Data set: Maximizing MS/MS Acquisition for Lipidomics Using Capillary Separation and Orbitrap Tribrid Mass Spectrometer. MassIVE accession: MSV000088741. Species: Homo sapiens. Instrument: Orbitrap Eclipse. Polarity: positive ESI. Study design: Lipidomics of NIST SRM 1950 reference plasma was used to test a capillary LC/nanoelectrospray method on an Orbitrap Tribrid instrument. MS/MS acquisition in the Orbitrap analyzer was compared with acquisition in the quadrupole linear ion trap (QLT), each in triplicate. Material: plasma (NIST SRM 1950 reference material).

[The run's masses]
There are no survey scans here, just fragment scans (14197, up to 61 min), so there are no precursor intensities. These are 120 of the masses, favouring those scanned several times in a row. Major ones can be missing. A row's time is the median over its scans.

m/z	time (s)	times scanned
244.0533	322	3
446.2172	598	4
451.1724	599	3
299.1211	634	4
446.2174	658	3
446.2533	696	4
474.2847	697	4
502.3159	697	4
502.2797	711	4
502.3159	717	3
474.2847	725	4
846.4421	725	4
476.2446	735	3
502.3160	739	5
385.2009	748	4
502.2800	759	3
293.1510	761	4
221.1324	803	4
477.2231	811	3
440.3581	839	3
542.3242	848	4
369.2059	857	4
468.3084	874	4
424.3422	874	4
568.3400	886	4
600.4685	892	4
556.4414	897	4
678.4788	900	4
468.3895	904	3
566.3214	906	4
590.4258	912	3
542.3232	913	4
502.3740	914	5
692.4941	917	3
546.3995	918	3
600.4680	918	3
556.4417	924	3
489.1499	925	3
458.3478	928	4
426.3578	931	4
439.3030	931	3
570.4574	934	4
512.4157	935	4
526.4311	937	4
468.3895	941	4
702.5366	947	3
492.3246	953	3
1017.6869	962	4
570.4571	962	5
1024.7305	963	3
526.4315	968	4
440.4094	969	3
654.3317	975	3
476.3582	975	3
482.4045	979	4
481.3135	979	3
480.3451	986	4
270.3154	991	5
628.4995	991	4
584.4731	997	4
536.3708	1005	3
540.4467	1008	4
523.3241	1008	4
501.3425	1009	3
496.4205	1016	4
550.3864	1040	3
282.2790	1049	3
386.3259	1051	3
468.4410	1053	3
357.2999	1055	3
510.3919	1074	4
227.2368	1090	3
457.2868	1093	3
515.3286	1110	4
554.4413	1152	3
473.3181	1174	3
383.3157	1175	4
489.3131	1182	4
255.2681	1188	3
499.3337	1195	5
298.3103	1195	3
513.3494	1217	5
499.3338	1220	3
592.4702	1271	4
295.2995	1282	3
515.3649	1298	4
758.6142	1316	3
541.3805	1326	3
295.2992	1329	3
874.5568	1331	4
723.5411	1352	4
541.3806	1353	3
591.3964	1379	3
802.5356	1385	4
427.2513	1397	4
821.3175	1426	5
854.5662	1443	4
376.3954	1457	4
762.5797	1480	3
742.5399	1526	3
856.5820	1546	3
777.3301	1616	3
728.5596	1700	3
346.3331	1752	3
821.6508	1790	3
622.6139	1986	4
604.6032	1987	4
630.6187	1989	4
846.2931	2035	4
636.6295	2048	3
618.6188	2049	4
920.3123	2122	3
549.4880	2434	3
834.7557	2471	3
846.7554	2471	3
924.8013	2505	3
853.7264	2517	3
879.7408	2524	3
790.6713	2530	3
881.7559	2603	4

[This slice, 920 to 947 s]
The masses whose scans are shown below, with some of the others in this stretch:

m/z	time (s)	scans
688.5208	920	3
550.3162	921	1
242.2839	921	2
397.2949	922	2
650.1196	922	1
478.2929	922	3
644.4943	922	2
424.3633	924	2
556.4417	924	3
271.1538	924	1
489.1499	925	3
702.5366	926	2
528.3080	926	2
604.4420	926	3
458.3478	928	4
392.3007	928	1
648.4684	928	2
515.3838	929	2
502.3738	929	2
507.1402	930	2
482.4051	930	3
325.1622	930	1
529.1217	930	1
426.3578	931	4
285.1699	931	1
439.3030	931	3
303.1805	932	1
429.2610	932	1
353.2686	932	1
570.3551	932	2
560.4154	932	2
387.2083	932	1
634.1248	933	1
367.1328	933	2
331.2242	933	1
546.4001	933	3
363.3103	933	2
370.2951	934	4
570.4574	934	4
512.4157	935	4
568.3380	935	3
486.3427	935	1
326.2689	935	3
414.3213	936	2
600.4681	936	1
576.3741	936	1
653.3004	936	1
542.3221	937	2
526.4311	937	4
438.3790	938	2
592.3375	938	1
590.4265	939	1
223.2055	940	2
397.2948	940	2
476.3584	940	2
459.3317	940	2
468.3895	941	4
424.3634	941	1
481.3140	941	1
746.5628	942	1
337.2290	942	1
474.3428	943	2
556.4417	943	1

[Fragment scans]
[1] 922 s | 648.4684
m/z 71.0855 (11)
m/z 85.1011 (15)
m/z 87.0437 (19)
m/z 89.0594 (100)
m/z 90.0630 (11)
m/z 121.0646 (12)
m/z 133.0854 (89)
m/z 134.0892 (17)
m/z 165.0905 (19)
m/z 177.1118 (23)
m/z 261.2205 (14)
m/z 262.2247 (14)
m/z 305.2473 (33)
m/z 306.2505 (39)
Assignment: Ion C34H66NO10+, likely [M+NH4]+ of C34H62O10; structure open.
Peaks:
305.2473 C20H33O2+
261.2205 C18H29O+
165.0905 C10H13O2+
121.0646 C8H9O+
87.0437 C4H7O2+
85.1011 C6H13+
71.0855 C5H11+

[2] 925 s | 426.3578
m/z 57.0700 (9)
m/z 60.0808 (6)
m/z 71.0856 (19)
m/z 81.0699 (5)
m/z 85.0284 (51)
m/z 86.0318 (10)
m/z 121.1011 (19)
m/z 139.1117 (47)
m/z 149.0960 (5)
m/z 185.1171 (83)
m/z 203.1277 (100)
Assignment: Ion formula probably C25H48NO4+.
Peaks:
203.1277 C10H19O4+
185.1171 C10H17O3+
149.0960 C10H13O+
139.1117 C9H15O+
121.1011 C9H13+
85.0284 C4H5O2+
81.0699 C6H9+
71.0856 C5H11+
60.0808 C3H10N+
57.0700 C4H9+

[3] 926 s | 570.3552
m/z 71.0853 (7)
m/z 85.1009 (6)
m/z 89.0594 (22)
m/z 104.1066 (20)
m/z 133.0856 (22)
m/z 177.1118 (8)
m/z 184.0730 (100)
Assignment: Fragments are those of a lysophosphatidylcholine. Mass fits LPC 22:5, C30H52NO7P, as [M+H]+.
Peaks:
184.0730 C5H15NO4P+
104.1066 C5H14NO+
85.1009 C6H13+
71.0853 C5H11+

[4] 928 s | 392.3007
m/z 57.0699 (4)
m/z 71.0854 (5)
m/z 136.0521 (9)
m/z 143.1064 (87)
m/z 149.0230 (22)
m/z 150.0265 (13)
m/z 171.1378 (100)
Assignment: Ion C20H42NO6+, likely [M+NH4]+ of C20H38O6; structure open.
Chance of each structure for C20H38O6 [M+NH4]+:
2-[2-(2-hexanoyloxyethoxy)ethoxy]ethyl octanoate, CCCCCCCC(=O)OCCOCCOCCOC(=O)CCCCC, p=27%
2-[2-(2-hexanoyloxyethoxy)ethoxy]ethyl 2-ethylhexanoate, CCCCCC(=O)OCCOCCOCCOC(=O)C(CC)CCCC, p=14%
CCCCC(CC)C(=O)OCCOCCOCCOC(=O)C(CC)CC (in silico), p=3%
none of these, p=56%
Peaks:
171.1378 C10H19O2+
143.1064 C8H15O2+
71.0854 C5H11+
57.0699 C4H9+

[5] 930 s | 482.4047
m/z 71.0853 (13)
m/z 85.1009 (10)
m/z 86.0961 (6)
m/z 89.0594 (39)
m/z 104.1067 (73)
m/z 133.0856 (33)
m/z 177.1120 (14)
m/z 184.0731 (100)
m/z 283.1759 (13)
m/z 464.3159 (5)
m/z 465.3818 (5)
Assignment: Small ions: 133.0856 C6H13O3+, 104.1067 C5H14NO+, 89.0594 C4H9O2+, 86.0961 C5H12N+, 85.1009 C6H13+, 71.0853 C5H11+. Possible markers: 133.0856 (polyethylene glycol unit), 104.1067 (choline), 89.0594 (polyethylene glycol unit).

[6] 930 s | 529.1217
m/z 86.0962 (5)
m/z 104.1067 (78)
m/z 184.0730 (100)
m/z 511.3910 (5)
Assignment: Small ions: 104.1067 C5H14NO+, 86.0962 C5H12N+. Possible markers: 104.1067 (choline). Formula candidates: C26H22N2NaO9+, score 0.45.

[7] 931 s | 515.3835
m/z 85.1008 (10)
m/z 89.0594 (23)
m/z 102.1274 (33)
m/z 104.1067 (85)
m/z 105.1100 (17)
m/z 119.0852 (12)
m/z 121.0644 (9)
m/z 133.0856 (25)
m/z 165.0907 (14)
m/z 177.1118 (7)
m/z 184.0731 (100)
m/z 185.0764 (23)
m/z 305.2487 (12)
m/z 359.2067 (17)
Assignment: Small ions: 165.0907 C10H13O2+, 133.0856 C6H13O3+, 121.0644 C8H9O+, 119.0852 C9H11+, 104.1067 C5H14NO+, 102.1274 C6H16N+, 89.0594 C4H9O2+, 85.1008 C6H13+. Possible markers: 133.0856 (polyethylene glycol unit), 104.1067 (choline), 89.0594 (polyethylene glycol unit).

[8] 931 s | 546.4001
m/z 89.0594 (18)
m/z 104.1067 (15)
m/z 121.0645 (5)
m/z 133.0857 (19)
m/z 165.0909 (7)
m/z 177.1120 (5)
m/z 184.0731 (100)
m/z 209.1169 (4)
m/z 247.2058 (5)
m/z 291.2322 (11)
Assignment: Formula candidates: C29H56NO8+, score 0.82. If C29H56NO8+: assigned product ions: 247.2058 C17H27O+, 209.1169 C12H17O3+, 165.0909 C10H13O2+, 121.0645 C8H9O+.

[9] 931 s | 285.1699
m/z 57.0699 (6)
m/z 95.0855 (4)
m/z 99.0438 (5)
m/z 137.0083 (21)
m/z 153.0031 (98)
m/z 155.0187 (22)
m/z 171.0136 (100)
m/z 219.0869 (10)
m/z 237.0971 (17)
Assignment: Ion formula probably C15H25O5+. This scan alone may not settle the call. Much of the strong signal is not assigned to this ion.

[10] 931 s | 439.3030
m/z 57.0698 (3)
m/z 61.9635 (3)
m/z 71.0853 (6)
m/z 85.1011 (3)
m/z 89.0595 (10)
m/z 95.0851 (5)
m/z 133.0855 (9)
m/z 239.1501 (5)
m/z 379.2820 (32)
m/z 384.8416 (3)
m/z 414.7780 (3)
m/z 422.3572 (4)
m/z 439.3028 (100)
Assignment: Ion C23H44NaO6+, likely [M+Na]+ of C23H44O6; structure open.
Peaks:
439.3028 precursor
379.2820 C21H40NaO4+ (loss of C2H4O2)
95.0851 C7H11+
85.1011 C6H13+
71.0853 C5H11+
57.0698 C4H9+

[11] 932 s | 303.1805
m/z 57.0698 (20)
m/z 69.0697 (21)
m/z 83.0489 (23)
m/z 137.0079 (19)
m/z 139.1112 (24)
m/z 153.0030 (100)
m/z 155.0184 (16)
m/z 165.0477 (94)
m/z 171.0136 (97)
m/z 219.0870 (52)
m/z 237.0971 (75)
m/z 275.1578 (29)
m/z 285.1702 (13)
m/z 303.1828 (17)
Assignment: Mass differences fit H2O to 285.1702. Small ions: 139.1112 C9H15O+, 83.0489 C5H7O+, 69.0697 C5H9+, 57.0698 C4H9+.

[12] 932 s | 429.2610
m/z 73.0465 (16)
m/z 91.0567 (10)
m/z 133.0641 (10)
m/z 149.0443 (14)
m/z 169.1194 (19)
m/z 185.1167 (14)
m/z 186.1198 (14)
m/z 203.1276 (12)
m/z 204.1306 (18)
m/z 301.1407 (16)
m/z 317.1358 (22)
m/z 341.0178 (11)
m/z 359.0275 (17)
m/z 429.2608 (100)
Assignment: Small ions: 149.0443 C5H9O5+.

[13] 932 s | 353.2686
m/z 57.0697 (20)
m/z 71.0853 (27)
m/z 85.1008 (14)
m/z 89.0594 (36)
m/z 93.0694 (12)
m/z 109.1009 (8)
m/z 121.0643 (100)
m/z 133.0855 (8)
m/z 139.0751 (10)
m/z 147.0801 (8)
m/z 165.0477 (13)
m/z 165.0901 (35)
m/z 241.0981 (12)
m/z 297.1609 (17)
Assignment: Ion C21H37O4+, likely [M+H]+ of C21H36O4; structure open.
Chance of each structure for C21H36O4 [M+H]+:
2-[2-[2-(4-nonylphenoxy)ethoxy]ethoxy]ethanol, CCCCCCCCCc1ccc(OCCOCCOCCO)cc1, p=19%
CCCCCCC(C)(C)c1ccc(OCCOCCOCCO)cc1, p=7%
none of these, p=74%
Peaks:
165.0901 C10H13O2+
147.0801 C10H11O+
139.0751 C8H11O2+
121.0643 C8H9O+
109.1009 C8H13+
93.0694 C7H9+
85.1008 C6H13+
71.0853 C5H11+
57.0697 C4H9+

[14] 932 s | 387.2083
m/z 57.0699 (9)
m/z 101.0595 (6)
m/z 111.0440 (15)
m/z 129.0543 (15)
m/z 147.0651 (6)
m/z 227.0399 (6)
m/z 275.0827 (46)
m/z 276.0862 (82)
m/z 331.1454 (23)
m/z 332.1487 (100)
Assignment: Mass differences fit C4H8 to 331.1454. Small ions: 147.0651 C6H11O4+, 129.0543 C6H9O3+, 111.0440 C6H7O2+, 101.0595 C5H9O2+, 57.0699 C4H9+.

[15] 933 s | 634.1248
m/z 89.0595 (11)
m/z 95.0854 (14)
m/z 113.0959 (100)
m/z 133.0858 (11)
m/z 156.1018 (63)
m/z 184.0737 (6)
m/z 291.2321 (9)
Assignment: Small ions: 156.1018 C8H14NO2+, 133.0858 C6H13O3+, 113.0959 C7H13O+, 95.0854 C7H11+, 89.0595 C4H9O2+.

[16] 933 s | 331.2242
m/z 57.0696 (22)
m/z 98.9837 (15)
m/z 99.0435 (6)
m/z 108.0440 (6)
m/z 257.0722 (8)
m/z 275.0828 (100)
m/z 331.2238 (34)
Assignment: The ion is C19H32NaO3+. This ion alone may not settle the call. Much of the strong signal is not assigned to this ion.

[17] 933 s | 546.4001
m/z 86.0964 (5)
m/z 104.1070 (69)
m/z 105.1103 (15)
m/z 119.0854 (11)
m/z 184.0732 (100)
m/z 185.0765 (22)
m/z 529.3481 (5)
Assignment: Small ions: 119.0854 C9H11+, 104.1070 C5H14NO+, 86.0964 C5H12N+. Possible markers: 104.1070 (choline).

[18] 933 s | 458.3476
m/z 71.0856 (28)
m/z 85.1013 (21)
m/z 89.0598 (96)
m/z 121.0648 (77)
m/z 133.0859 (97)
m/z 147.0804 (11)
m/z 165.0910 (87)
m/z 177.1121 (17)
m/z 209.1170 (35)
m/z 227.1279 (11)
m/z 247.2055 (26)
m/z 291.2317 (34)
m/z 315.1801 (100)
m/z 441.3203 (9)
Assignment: Ion C25H48NO6+, likely [M+NH4]+ of C25H44O6; structure open.
Chance of each structure for C25H44O6 [M+NH4]+:
CCCCCCC(C)(C)c1ccc(OCCOCCOCCOCCOCCO)cc1, p=28%
CCCCCCCCCc1ccc(OCCOCCOCCOCCOCCO)cc1, p=14%
none of these, p=58%
Peaks:
441.3203 C25H45O6+ (loss of NH3)
315.1801 C16H27O6+
247.2055 C17H27O+
227.1279 C12H19O4+
209.1170 C12H17O3+
165.0910 C10H13O2+
147.0804 C10H11O+
121.0648 C8H9O+
85.1013 C6H13+
71.0856 C5H11+

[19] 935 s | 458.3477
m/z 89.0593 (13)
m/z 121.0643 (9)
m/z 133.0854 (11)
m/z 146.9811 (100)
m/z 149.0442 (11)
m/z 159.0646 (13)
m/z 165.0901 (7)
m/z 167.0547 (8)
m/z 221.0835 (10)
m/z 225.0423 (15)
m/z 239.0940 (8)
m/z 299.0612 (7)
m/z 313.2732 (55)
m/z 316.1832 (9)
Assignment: The ion is C25H48NO6+. This scan alone may not settle the call.

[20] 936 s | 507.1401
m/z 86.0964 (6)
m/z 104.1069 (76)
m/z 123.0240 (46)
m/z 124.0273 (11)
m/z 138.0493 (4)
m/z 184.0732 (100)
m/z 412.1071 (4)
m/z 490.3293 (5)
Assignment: Small ions: 104.1069 C5H14NO+, 86.0964 C5H12N+. Possible markers: 104.1069 (choline).

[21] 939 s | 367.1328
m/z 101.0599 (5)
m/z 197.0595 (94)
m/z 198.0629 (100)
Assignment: Formula candidates: C17H23N2O5S+, score 0.27.

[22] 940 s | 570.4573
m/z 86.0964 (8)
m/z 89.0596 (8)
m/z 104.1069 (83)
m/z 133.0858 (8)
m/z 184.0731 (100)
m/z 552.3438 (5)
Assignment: Small ions: 133.0858 C6H13O3+, 104.1069 C5H14NO+, 89.0596 C4H9O2+, 86.0964 C5H12N+. Possible markers: 104.1069 (choline).

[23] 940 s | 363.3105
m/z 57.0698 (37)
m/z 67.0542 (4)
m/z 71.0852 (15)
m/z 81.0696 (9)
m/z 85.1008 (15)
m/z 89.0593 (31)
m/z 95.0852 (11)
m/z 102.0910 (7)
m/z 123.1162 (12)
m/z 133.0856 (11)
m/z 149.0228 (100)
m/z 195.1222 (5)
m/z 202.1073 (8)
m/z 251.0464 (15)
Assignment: The ion is C20H43O5+.
Peaks:
195.1222 C8H19O5+
123.1162 C9H15+
95.0852 C7H11+
85.1008 C6H13+
81.0696 C6H9+
71.0852 C5H11+
67.0542 C5H7+
57.0698 C4H9+

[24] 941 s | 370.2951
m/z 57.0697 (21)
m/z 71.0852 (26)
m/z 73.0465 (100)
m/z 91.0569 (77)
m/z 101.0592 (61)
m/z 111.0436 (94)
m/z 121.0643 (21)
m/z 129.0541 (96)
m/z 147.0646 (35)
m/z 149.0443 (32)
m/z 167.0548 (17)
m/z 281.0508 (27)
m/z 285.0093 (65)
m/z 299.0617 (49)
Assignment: Small ions: 149.0443 C5H9O5+, 129.0541 C6H9O3+, 121.0643 C8H9O+, 111.0436 C6H7O2+, 101.0592 C5H9O2+, 71.0852 C5H11+, 57.0697 C4H9+.

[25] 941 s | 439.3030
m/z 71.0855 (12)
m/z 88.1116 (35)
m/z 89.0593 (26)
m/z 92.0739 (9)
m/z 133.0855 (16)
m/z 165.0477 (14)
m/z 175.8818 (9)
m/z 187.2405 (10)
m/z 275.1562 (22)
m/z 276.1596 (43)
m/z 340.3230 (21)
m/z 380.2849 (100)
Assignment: The ion is C23H44NaO6+. This scan alone may not settle the call. Much of the strong signal is not assigned to this ion.

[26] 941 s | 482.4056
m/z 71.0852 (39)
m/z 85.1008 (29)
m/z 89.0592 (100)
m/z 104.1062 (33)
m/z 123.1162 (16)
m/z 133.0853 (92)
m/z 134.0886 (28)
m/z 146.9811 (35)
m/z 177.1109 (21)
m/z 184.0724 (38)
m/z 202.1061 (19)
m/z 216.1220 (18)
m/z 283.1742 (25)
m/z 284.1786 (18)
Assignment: Small ions: 133.0853 C6H13O3+, 123.1162 C9H15+, 104.1062 C5H14NO+, 89.0592 C4H9O2+, 85.1008 C6H13+, 71.0852 C5H11+. Possible markers: 133.0853 (polyethylene glycol unit), 104.1062 (choline), 89.0592 (polyethylene glycol unit).

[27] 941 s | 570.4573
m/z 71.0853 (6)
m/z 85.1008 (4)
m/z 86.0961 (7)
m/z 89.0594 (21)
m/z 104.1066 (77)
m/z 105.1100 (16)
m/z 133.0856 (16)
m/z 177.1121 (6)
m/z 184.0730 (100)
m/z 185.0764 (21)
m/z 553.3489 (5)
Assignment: Small ions: 133.0856 C6H13O3+, 104.1066 C5H14NO+, 89.0594 C4H9O2+, 86.0961 C5H12N+, 71.0853 C5H11+. Possible markers: 133.0856 (polyethylene glycol unit), 104.1066 (choline), 89.0594 (polyethylene glycol unit).

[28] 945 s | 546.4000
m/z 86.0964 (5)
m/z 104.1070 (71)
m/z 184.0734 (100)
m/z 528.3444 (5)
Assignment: Small ions: 104.1070 C5H14NO+, 86.0964 C5H12N+. Possible markers: 104.1070 (choline).

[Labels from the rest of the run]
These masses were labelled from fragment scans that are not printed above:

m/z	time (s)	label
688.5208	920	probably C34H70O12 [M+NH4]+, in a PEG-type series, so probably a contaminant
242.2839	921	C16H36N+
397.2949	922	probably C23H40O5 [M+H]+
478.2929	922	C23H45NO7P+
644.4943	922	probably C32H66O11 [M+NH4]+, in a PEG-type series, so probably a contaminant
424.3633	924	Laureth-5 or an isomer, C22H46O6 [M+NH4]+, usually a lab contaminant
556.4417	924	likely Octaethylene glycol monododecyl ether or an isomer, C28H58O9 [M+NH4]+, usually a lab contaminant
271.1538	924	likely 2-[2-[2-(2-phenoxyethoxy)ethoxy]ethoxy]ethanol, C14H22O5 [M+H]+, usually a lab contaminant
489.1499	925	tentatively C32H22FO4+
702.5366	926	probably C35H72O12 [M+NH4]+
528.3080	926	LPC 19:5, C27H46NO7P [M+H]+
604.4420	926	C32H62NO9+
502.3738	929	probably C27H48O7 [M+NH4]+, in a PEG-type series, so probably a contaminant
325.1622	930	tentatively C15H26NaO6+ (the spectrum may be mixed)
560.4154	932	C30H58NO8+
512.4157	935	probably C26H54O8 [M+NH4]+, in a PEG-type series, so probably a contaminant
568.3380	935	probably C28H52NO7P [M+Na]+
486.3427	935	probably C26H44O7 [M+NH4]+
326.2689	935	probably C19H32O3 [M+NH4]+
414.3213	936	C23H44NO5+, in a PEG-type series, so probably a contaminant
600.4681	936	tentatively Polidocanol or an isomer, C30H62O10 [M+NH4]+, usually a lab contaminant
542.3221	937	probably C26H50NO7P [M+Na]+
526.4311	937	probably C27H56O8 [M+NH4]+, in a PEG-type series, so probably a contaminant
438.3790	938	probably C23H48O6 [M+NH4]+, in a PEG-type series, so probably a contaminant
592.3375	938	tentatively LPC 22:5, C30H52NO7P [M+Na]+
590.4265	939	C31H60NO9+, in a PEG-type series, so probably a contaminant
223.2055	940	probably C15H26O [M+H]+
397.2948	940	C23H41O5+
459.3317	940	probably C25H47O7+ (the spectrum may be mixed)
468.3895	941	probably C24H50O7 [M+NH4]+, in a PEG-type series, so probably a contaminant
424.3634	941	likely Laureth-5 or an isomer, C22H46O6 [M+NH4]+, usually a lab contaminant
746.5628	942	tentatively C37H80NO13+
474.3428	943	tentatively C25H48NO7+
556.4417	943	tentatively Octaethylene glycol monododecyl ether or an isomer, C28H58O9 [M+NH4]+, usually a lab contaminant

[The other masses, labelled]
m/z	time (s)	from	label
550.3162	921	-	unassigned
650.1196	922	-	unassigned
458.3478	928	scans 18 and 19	probably C25H44O6 [M+NH4]+, in a PEG-type series, so probably a contaminant
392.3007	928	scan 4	probably C20H38O6 [M+NH4]+
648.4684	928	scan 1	probably C34H62O10 [M+NH4]+
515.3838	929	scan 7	unassigned
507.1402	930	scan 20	unassigned
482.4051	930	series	probably an ethoxylated polymer, one of a series 44.026 Da apart in neutral mass
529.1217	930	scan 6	unassigned
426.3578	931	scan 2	tentatively C25H48NO4+
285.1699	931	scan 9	tentatively C15H25O5+ (the spectrum may be mixed)
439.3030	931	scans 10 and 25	probably C23H44O6 [M+Na]+
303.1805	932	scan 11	unassigned
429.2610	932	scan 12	unassigned
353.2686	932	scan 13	probably C21H36O4 [M+H]+
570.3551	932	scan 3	LPC 22:5, C30H52NO7P [M+H]+
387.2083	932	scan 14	unassigned
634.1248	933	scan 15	unassigned
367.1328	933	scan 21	unassigned
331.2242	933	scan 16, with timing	probably [M+Na]+ of the molecule that gives 326.2689 (C19H32O3)
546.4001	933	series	probably an ethoxylated polymer, one of a series 44.026 Da apart in neutral mass
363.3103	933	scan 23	C20H43O5+
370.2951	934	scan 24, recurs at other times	unassigned (perhaps background, or a peak's tail)
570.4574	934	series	probably an ethoxylated polymer, one of a series 44.026 Da apart in neutral mass
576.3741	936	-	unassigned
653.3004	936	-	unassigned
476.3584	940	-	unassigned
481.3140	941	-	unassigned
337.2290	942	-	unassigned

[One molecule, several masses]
- At 935 s, 2 masses probably come from one molecule, C19H32O3: 326.2689 [M+NH4]+ and 331.2242 [M+Na]+.